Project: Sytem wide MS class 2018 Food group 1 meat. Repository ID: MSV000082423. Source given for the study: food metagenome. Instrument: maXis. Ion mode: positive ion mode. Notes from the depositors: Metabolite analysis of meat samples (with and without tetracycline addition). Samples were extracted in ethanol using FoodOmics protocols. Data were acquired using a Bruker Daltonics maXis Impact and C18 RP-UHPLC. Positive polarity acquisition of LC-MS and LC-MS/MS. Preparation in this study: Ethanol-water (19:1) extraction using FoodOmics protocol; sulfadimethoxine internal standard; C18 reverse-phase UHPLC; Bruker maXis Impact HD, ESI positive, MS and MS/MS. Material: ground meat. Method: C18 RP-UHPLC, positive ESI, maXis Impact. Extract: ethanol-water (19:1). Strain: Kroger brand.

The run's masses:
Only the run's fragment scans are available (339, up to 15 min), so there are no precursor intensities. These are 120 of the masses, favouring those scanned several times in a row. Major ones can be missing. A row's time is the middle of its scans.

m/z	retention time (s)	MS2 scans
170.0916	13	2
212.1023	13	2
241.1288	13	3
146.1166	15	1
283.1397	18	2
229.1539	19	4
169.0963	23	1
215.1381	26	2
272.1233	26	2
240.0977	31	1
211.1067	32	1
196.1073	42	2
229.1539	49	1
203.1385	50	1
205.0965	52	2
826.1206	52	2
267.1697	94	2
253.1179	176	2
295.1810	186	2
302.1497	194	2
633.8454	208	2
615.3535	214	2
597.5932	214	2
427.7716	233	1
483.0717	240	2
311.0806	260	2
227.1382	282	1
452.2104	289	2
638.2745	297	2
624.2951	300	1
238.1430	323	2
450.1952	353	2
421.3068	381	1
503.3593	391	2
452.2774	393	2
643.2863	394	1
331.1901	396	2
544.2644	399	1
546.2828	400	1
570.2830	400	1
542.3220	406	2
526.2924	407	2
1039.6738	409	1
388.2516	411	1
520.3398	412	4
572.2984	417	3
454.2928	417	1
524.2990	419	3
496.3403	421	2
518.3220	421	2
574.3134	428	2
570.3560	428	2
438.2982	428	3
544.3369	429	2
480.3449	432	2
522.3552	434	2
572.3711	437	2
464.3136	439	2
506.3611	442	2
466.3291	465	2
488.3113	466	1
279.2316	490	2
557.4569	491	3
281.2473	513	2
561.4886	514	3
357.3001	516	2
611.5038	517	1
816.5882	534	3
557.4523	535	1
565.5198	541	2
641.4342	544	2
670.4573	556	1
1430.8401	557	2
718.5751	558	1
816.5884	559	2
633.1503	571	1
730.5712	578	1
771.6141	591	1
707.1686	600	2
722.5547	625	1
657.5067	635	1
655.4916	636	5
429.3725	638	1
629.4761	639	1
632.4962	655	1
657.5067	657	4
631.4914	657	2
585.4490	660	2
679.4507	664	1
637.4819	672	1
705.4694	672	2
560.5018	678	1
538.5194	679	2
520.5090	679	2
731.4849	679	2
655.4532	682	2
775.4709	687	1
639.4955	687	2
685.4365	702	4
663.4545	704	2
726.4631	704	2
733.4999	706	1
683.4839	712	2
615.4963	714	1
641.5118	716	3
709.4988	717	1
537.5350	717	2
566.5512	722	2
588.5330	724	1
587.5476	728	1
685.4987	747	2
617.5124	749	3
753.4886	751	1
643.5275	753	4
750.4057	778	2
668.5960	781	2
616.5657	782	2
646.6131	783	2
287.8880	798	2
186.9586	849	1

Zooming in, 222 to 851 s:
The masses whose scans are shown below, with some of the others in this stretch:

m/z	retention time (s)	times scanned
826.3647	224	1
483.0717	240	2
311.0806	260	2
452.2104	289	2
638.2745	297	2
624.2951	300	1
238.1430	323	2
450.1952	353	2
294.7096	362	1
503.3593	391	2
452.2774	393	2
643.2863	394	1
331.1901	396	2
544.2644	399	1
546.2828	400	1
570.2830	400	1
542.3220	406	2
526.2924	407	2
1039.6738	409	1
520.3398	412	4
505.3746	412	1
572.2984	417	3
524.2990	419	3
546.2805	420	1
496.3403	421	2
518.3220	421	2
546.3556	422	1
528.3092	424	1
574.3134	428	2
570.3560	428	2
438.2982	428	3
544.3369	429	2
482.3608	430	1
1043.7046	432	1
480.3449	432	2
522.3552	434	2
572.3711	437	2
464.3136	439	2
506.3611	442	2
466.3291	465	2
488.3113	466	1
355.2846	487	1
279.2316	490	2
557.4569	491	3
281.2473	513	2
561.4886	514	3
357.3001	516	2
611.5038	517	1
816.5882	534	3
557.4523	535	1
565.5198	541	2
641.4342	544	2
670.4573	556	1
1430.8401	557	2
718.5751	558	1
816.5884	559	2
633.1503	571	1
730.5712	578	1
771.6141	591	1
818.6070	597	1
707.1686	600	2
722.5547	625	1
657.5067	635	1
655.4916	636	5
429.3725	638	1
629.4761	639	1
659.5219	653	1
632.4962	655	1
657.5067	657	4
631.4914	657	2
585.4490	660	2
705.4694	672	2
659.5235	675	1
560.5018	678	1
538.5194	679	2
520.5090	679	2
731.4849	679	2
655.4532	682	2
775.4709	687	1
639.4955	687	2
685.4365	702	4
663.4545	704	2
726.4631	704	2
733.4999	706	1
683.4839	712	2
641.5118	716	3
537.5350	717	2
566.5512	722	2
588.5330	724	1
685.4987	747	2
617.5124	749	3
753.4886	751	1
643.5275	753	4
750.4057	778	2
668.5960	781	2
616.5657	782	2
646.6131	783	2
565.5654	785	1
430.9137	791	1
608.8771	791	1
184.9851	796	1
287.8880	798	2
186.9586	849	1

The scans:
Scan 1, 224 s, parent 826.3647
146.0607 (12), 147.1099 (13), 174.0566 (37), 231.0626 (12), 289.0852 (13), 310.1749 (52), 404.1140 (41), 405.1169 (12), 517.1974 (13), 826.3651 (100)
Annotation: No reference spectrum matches. No formula scored well.

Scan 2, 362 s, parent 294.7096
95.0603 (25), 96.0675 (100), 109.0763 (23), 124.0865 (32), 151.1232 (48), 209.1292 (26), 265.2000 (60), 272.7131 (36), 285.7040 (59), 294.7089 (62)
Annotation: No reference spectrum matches. No formula scored well.

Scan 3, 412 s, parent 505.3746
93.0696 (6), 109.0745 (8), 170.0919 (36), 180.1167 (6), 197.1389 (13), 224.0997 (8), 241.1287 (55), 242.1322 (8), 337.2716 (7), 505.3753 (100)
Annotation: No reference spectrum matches. No formula scored well. By mass alone: 109.0745 C6H9N2+, 93.0696 C7H9+.

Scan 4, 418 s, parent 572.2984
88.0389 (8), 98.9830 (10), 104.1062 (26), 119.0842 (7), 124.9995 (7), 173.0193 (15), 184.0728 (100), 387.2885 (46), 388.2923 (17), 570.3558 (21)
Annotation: Tentatively the lipid LPS 22:5 (C28H46NO9P, [M+H]+). Estimated probability 0.55.
Fragment ions: 88.0389 = C3H6NO2+; 98.9830 = H4O4P+; 104.1062 = C5H14NO+; 119.0842 = C9H11+; 124.9995 = C2H6O4P+; 173.0193 = C3H10O6P+; 184.0728 = C5H15NO4P+; 387.2885 = C25H39O3+ (loss of C3H8NO6P)

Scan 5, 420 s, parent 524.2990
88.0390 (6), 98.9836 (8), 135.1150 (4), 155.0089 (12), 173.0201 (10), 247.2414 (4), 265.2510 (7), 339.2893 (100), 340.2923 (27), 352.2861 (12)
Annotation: The ion is C24H47NO9P+.

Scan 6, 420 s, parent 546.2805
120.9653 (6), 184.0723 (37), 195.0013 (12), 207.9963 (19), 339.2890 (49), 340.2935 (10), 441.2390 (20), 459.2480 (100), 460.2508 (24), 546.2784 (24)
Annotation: Lipid LPS 18:1 (C24H46NO9P, [M+Na]+); chains and positions are not fixed. Estimated probability 0.92.
Fragment ions: 195.0013 = C3H9NaO6P+; 207.9963 = C3H8NNaO6P+; 441.2390 = C23H38O6P+; 459.2480 = C23H40O7P+; 546.2784 = precursor

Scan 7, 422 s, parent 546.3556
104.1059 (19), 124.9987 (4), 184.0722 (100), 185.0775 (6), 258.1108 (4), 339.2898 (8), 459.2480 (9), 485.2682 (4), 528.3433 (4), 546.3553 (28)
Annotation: Probably LPC 20:3, C28H52NO7P, as [M+H]+. Estimated probability 0.72.
Fragment ions: 104.1059 = C5H14NO+; 124.9987 = C2H6O4P+; 184.0722 = C5H15NO4P+; 258.1108 = C15H16NO3+; 459.2480 = C23H40O7P+ (loss of C5H13N); 528.3433 = C28H51NO6P+ (loss of H2O); 546.3553 = precursor

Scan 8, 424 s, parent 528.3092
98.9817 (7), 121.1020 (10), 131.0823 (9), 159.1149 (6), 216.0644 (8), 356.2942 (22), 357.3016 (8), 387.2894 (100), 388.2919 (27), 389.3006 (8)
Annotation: Best ion formula, uncertain: C27H47NO7P+. A better scan would help confirm this.

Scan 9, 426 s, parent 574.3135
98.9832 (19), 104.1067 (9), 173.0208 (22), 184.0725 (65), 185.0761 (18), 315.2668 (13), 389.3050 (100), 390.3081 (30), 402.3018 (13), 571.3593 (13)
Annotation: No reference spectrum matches. No formula scored well. By mass alone: 104.1067 C5H14NO+.

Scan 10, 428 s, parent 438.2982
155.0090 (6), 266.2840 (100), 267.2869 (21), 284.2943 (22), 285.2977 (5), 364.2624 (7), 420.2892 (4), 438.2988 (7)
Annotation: Best ion formula, uncertain: C21H45NO6P+. The call may need more than this one scan.

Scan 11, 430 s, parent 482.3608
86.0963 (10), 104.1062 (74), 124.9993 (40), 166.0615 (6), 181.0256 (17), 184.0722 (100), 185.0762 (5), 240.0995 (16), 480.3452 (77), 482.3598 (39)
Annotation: Probably LPC O-16:0, C24H52NO6P, as [M+H]+. Estimated probability 0.75.
Fragment ions: 86.0963 = C5H12N+; 104.1062 = C5H14NO+; 124.9993 = C2H6O4P+; 166.0615 = C5H13NO3P+; 181.0256 = C5H10O5P+; 184.0722 = C5H15NO4P+; 482.3598 = precursor

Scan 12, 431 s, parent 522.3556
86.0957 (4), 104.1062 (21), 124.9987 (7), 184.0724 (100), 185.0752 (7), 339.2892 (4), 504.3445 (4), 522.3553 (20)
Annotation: LPC 18:1, C26H52NO7P, [M+H]+; lysophosphatidylcholine by its class-specific fragments.
Fragment ions: 86.0957 = C5H12N+; 104.1062 = C5H14NO+; 124.9987 = C2H6O4P+; 184.0724 = C5H15NO4P+; 522.3553 = precursor

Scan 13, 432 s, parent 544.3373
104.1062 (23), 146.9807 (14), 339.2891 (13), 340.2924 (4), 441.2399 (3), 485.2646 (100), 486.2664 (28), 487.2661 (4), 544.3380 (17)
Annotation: The ion is C26H52NNaO7P+.

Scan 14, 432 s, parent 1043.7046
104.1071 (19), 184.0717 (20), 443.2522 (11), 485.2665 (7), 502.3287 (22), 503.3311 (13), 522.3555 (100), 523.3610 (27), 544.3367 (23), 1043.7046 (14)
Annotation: Elutes with scan 12, and the two masses fit one molecule, C26H52NO7P, as [M+H]+ there and [2M+H]+ here. That would make the ion C52H105N2O14P2+.

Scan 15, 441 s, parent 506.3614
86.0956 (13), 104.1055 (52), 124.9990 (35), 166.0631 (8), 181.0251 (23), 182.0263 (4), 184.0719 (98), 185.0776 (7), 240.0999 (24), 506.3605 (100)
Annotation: Tentatively the lipid LPC O-18:2 (C26H52NO6P, [M+H]+). Estimated probability 0.51.
Fragment ions: 86.0956 = C5H12N+; 104.1055 = C5H14NO+; 124.9990 = C2H6O4P+; 166.0631 = C12H8N+; 181.0251 = C5H10O5P+; 184.0719 = C5H15NO4P+; 506.3605 = precursor

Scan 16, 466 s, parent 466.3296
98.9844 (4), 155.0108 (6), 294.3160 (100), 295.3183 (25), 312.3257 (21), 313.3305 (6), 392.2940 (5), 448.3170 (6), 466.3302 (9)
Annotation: The ion is C23H49NO6P+. A better scan would help confirm this.

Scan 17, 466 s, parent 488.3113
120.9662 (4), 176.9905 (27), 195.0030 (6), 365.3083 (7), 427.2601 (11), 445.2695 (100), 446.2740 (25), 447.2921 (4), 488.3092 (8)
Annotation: Best ion formula, uncertain: C23H48NNaO6P+. This ion alone may not settle the call.

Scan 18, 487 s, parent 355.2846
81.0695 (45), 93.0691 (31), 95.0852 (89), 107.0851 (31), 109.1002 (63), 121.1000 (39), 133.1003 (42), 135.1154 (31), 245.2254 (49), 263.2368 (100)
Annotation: The ion is C21H39O4+. Estimated probability 1.00.
Fragment ions: 81.0695 = C6H9+; 93.0691 = C7H9+; 95.0852 = C7H11+; 107.0851 = C8H11+; 109.1002 = C8H13+; 121.1000 = C9H13+; 133.1003 = C10H13+; 135.1154 = C10H15+; 245.2254 = C18H29+

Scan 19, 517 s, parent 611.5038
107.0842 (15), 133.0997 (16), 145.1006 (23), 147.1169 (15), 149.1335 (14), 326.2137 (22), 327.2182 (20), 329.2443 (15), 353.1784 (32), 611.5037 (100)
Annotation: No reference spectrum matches. No formula scored well. By mass alone: 145.1006 C11H13+, 133.0997 C10H13+, 107.0842 C8H11+.

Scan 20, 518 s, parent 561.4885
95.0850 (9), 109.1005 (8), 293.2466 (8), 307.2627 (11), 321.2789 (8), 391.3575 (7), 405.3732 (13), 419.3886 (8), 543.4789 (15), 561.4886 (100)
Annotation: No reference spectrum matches. No formula scored well. By mass alone: 109.1005 C8H13+, 95.0850 C7H11+.

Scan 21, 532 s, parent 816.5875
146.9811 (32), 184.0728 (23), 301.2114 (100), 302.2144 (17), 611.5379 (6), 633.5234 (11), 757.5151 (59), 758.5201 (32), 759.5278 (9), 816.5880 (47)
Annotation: Probably PC O-38:5, C46H84NO7P, as [M+Na]+. Estimated probability 0.74.
Fragment ions: 146.9811 = C2H5NaO4P+; 301.2114 = C18H30NaO2+; 611.5379 = C41H71O3+; 633.5234 = C43H69O3+; 758.5201 = C43H76NaO7P+•; 816.5880 = precursor

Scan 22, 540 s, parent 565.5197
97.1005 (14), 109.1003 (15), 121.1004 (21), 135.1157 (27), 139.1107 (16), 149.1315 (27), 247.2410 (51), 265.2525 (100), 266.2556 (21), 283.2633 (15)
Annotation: The ion is C36H69O4+. Estimated probability 1.00. Likely class: Fatty Acyls.
Fragment ions: 97.1005 = C7H13+; 109.1003 = C8H13+; 121.1004 = C9H13+; 135.1157 = C10H15+; 139.1107 = C9H15O+; 149.1315 = C11H17+; 247.2410 = C18H31+

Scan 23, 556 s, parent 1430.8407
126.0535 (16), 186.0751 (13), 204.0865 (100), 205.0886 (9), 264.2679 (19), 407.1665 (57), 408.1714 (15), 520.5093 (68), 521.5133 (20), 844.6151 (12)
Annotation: The ion is C68H124N3O28+.

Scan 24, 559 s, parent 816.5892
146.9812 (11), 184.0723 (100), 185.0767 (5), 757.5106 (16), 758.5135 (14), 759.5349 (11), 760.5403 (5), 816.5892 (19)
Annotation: Best ion formula, uncertain: C46H84NNaO7P+. Estimated probability 0.85. Likely class: Glycerophospholipids.
Fragment ions: 146.9812 = C2H5NaO4P+; 757.5106 = C43H75NaO7P+ (loss of C3H9N); 758.5135 = C43H76NaO7P+•; 816.5892 = precursor

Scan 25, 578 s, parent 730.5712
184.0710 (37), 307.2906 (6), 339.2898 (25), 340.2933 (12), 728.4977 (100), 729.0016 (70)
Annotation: The ion is C41H81NO7P+. Much of the strong signal is not assigned to this ion.

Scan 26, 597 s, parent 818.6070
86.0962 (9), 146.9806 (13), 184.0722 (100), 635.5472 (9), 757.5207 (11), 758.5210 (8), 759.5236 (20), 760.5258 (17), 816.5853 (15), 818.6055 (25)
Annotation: Likely formula C48H84NO7P ([M+H]+, ion C48H85NO7P+). Estimated probability 0.82. Likely class: Glycerophospholipids. A better scan would help confirm this.
Fragment ions: 86.0962 = C5H12N+; 184.0722 = C5H15NO4P+; 635.5472 = C40H76O3P+ (loss of C8H9NO4); 759.5236 = C45H76O7P+ (loss of C3H9N); 760.5258 = C44H75NO7P+ (loss of C4H10); 818.6055 = precursor

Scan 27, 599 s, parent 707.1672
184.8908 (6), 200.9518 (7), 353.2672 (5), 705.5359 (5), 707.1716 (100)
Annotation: Likely siloxane background ion. A better scan would help confirm this. Estimated probability 0.93.

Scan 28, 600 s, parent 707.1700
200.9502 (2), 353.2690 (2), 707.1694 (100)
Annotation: Likely siloxane background ion. A better scan would help confirm this. Estimated probability 0.93.

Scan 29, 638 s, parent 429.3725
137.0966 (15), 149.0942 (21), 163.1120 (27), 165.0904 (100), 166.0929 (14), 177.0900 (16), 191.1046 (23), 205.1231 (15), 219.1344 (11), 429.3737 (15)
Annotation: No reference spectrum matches. Candidate ion formulas, none certain: C29H49O2+ 0.29.

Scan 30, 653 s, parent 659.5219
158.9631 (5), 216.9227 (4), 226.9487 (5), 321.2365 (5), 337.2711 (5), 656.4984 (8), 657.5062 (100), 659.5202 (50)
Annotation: Best ion formula, uncertain: C39H72NaO6+. The call may need more than this one scan.

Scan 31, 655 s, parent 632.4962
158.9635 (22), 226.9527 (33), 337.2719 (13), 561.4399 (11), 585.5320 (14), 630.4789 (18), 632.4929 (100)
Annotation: Best ion formula, uncertain: C37H68NaO6+. The selected precursor is its M+1 isotope peak.

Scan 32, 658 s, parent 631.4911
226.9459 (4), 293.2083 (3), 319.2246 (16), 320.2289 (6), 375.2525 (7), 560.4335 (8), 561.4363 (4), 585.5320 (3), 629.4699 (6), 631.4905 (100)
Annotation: Likely formula C37H68O6 ([M+Na]+, ion C37H68NaO6+).

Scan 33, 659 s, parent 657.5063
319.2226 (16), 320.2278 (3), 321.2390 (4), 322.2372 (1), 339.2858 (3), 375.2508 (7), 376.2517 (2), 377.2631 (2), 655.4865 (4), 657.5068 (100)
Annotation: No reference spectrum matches. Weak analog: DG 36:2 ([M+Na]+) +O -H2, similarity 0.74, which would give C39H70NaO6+. No formula scored well.

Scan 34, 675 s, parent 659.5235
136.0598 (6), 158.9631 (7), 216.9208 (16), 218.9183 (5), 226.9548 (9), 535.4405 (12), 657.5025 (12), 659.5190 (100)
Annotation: Likely inorganic or metal-containing ion. Estimated probability 0.80.

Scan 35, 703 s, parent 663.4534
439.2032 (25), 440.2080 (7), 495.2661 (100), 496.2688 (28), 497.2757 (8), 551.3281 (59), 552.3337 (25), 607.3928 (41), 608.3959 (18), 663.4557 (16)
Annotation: Likely Tris(2,4-di-tert-butylphenyl)phosphate, CC(C)(C)c1ccc(OP(=O)(Oc2ccc(C(C)(C)C)cc2C(C)(C)C)Oc2ccc(C(C)(C)C)cc2C(C)(C)C)c(C(C)(C)C)c1 (C42H63O4P, [M+H]+).

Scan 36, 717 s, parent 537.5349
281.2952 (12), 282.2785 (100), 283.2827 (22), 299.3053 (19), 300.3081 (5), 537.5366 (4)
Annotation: [M+H]+ of C34H68N2O2; a weak lead is N-[2-(hexadecanoylamino)ethyl]hexadecanamide, CCCCCCCCCCCCCCCC(=O)NCCNC(=O)CCCCCCCCCCCCCCC or something close to it. Estimated probability 0.68. Likely class: Fatty Acyls.
Fragment ions: 282.2785 = C18H36NO+; 299.3053 = C18H39N2O+; 537.5366 = precursor

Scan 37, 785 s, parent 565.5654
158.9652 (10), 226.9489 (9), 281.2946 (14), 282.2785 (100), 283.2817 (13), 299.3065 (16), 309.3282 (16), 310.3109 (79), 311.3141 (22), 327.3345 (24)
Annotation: The ion is C36H73N2O2+. A better scan would help confirm this.

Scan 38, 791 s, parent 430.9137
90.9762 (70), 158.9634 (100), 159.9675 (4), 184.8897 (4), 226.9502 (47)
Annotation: Likely salt cluster ion. Estimated probability 0.84.

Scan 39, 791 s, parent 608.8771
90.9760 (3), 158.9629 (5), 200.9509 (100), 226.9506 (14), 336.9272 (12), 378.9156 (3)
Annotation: Likely inorganic or metal-containing ion. Estimated probability 0.80.

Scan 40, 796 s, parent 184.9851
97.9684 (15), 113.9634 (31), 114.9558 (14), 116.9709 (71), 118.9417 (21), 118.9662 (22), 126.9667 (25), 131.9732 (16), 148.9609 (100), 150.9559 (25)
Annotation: Likely inorganic or metal-containing ion. Estimated probability 0.80.

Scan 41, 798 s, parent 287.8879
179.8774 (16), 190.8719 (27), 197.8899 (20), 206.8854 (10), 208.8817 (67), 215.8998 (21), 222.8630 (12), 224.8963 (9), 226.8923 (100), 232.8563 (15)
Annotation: Likely inorganic or metal-containing ion. Estimated probability 0.80.

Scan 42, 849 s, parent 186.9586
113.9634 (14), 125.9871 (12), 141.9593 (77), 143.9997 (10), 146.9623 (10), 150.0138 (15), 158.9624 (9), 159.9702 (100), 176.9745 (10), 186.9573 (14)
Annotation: Likely inorganic or metal-containing ion. Estimated probability 0.65.

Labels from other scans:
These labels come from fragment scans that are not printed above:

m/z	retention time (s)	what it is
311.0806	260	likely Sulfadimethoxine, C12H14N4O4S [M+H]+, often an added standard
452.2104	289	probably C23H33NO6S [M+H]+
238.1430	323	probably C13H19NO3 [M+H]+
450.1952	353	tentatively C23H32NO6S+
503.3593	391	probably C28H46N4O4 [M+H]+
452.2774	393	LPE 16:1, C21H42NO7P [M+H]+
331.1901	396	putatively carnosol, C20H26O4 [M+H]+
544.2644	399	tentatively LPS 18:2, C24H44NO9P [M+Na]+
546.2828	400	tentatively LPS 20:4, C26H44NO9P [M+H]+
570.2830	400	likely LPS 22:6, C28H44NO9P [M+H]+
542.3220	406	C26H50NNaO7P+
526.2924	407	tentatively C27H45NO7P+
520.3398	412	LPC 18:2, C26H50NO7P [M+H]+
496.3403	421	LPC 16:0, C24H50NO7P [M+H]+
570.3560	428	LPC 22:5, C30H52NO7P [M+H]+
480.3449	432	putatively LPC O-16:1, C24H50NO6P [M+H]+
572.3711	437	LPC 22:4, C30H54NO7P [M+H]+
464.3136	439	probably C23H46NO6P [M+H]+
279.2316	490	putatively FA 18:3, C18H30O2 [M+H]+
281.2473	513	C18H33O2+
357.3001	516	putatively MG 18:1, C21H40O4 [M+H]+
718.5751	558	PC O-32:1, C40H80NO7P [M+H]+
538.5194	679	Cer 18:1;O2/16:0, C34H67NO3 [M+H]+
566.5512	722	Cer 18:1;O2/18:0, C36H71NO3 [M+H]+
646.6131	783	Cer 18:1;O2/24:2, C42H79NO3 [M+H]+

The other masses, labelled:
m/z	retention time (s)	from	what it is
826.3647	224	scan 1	not assigned
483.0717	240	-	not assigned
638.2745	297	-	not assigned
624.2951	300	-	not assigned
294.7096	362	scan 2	not assigned
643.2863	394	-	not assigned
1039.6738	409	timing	probably [2M+H]+ of the molecule that gives 520.3398 (LPC 18:2)
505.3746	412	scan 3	not assigned
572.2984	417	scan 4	tentatively LPS 22:5, C28H46NO9P [M+H]+
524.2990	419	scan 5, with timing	probably [M+H]+ of the molecule that gives 546.2805 (LPS 18:1)
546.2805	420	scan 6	LPS 18:1, C24H46NO9P [M+Na]+
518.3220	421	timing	probably [M+Na]+ of the molecule that gives 496.3403 (LPC 16:0)
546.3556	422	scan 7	likely LPC 20:3, C28H52NO7P [M+H]+
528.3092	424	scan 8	tentatively C27H47NO7P+
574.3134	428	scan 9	not assigned
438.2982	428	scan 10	tentatively C21H45NO6P+
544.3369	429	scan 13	probably C26H52NNaO7P+
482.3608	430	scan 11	likely LPC O-16:0, C24H52NO6P [M+H]+
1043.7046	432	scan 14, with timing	probably [2M+H]+ of the molecule that gives 522.3552 (LPC 18:1)
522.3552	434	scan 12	LPC 18:1, C26H52NO7P [M+H]+
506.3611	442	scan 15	tentatively LPC O-18:2, C26H52NO6P [M+H]+
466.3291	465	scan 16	probably C23H49NO6P+
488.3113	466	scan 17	tentatively C23H48NNaO6P+
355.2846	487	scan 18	C21H39O4+
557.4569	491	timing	probably [2M+H]+ of the molecule that gives 279.2316 (putatively FA 18:3)
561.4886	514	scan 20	not assigned
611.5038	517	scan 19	not assigned
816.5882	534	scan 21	likely PC O-38:5, C46H84NO7P [M+Na]+
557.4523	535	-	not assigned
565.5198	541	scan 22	C36H69O4+
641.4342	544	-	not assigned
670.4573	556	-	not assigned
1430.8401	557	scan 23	probably C68H124N3O28+
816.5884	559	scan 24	tentatively C46H84NNaO7P+
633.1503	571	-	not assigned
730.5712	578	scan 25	probably C41H81NO7P+ (the spectrum may be mixed)
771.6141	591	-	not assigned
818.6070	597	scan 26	probably C48H84NO7P [M+H]+
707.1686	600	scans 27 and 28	probably a siloxane background ion
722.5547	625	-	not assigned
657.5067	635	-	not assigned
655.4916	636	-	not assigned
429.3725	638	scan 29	not assigned
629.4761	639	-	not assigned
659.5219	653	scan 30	tentatively C39H72NaO6+
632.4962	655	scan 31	perhaps an isotope peak of C37H68NaO6+
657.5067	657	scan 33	not assigned
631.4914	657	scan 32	probably C37H68O6 [M+Na]+
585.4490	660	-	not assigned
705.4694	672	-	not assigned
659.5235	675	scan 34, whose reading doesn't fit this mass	not assigned
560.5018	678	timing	probably [M+Na]+ of the molecule that gives 538.5194 (Cer 18:1;O2/16:0)
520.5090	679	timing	probably [M+H-H2O]+ of the molecule that gives 538.5194 (Cer 18:1;O2/16:0)
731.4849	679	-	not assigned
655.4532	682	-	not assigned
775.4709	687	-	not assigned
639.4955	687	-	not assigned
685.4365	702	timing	probably [M+Na]+ of the molecule that gives 663.4545 (likely Tris(2,4-di-tert-butylphenyl)phosphate), usually a lab contaminant
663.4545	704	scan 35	likely Tris(2,4-di-tert-butylphenyl)phosphate, C42H63O4P [M+H]+, usually a lab contaminant
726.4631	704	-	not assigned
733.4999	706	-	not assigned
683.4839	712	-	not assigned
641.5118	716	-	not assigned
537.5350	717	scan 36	tentatively N-[2-(hexadecanoylamino)ethyl]hexadecanamide or an isomer, C34H68N2O2 [M+H]+, usually a lab contaminant
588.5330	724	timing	probably [M+Na]+ of the molecule that gives 566.5512 (Cer 18:1;O2/18:0)
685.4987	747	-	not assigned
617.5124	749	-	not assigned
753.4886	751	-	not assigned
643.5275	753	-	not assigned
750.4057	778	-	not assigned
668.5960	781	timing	probably [M+Na]+ of the molecule that gives 646.6131 (Cer 18:1;O2/24:2)
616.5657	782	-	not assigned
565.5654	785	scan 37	probably C36H73N2O2+
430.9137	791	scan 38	probably a salt cluster ion
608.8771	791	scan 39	probably an inorganic or metal-containing ion
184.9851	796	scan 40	probably an inorganic or metal-containing ion
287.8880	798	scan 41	probably an inorganic or metal-containing ion
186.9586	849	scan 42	probably an inorganic or metal-containing ion

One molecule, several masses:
- At 412 s, 2 masses probably come from one molecule, LPC 18:2 (C26H50NO7P): 520.3398 [M+H]+ and 1039.6738 [2M+H]+.
- At 420 s, 2 masses probably come from one molecule, LPS 18:1 (C24H46NO9P): 546.2805 [M+Na]+ and 524.2990 [M+H]+.
- At 421 s, 2 masses probably come from one molecule, LPC 16:0 (C24H50NO7P): 496.3403 [M+H]+ and 518.3220 [M+Na]+.
- At 434 s, 2 masses probably come from one molecule, LPC 18:1 (C26H52NO7P): 522.3552 [M+H]+ and 1043.7046 [2M+H]+.
- At 490 s, 2 masses probably come from one molecule, putatively FA 18:3 (C18H30O2): 279.2316 [M+H]+ and 557.4569 [2M+H]+.
- At 679 s, 3 masses probably come from one molecule, Cer 18:1;O2/16:0 (C34H67NO3): 538.5194 [M+H]+, 560.5018 [M+Na]+ and 520.5090 [M+H-H2O]+.
- At 704 s, 2 masses probably come from one molecule, likely Tris(2,4-di-tert-butylphenyl)phosphate (C42H63O4P), usually a lab contaminant: 663.4545 [M+H]+ and 685.4365 [M+Na]+.
- At 722 s, 2 masses probably come from one molecule, Cer 18:1;O2/18:0 (C36H71NO3): 566.5512 [M+H]+ and 588.5330 [M+Na]+.
- At 783 s, 2 masses probably come from one molecule, Cer 18:1;O2/24:2 (C42H79NO3): 646.6131 [M+H]+ and 668.5960 [M+Na]+.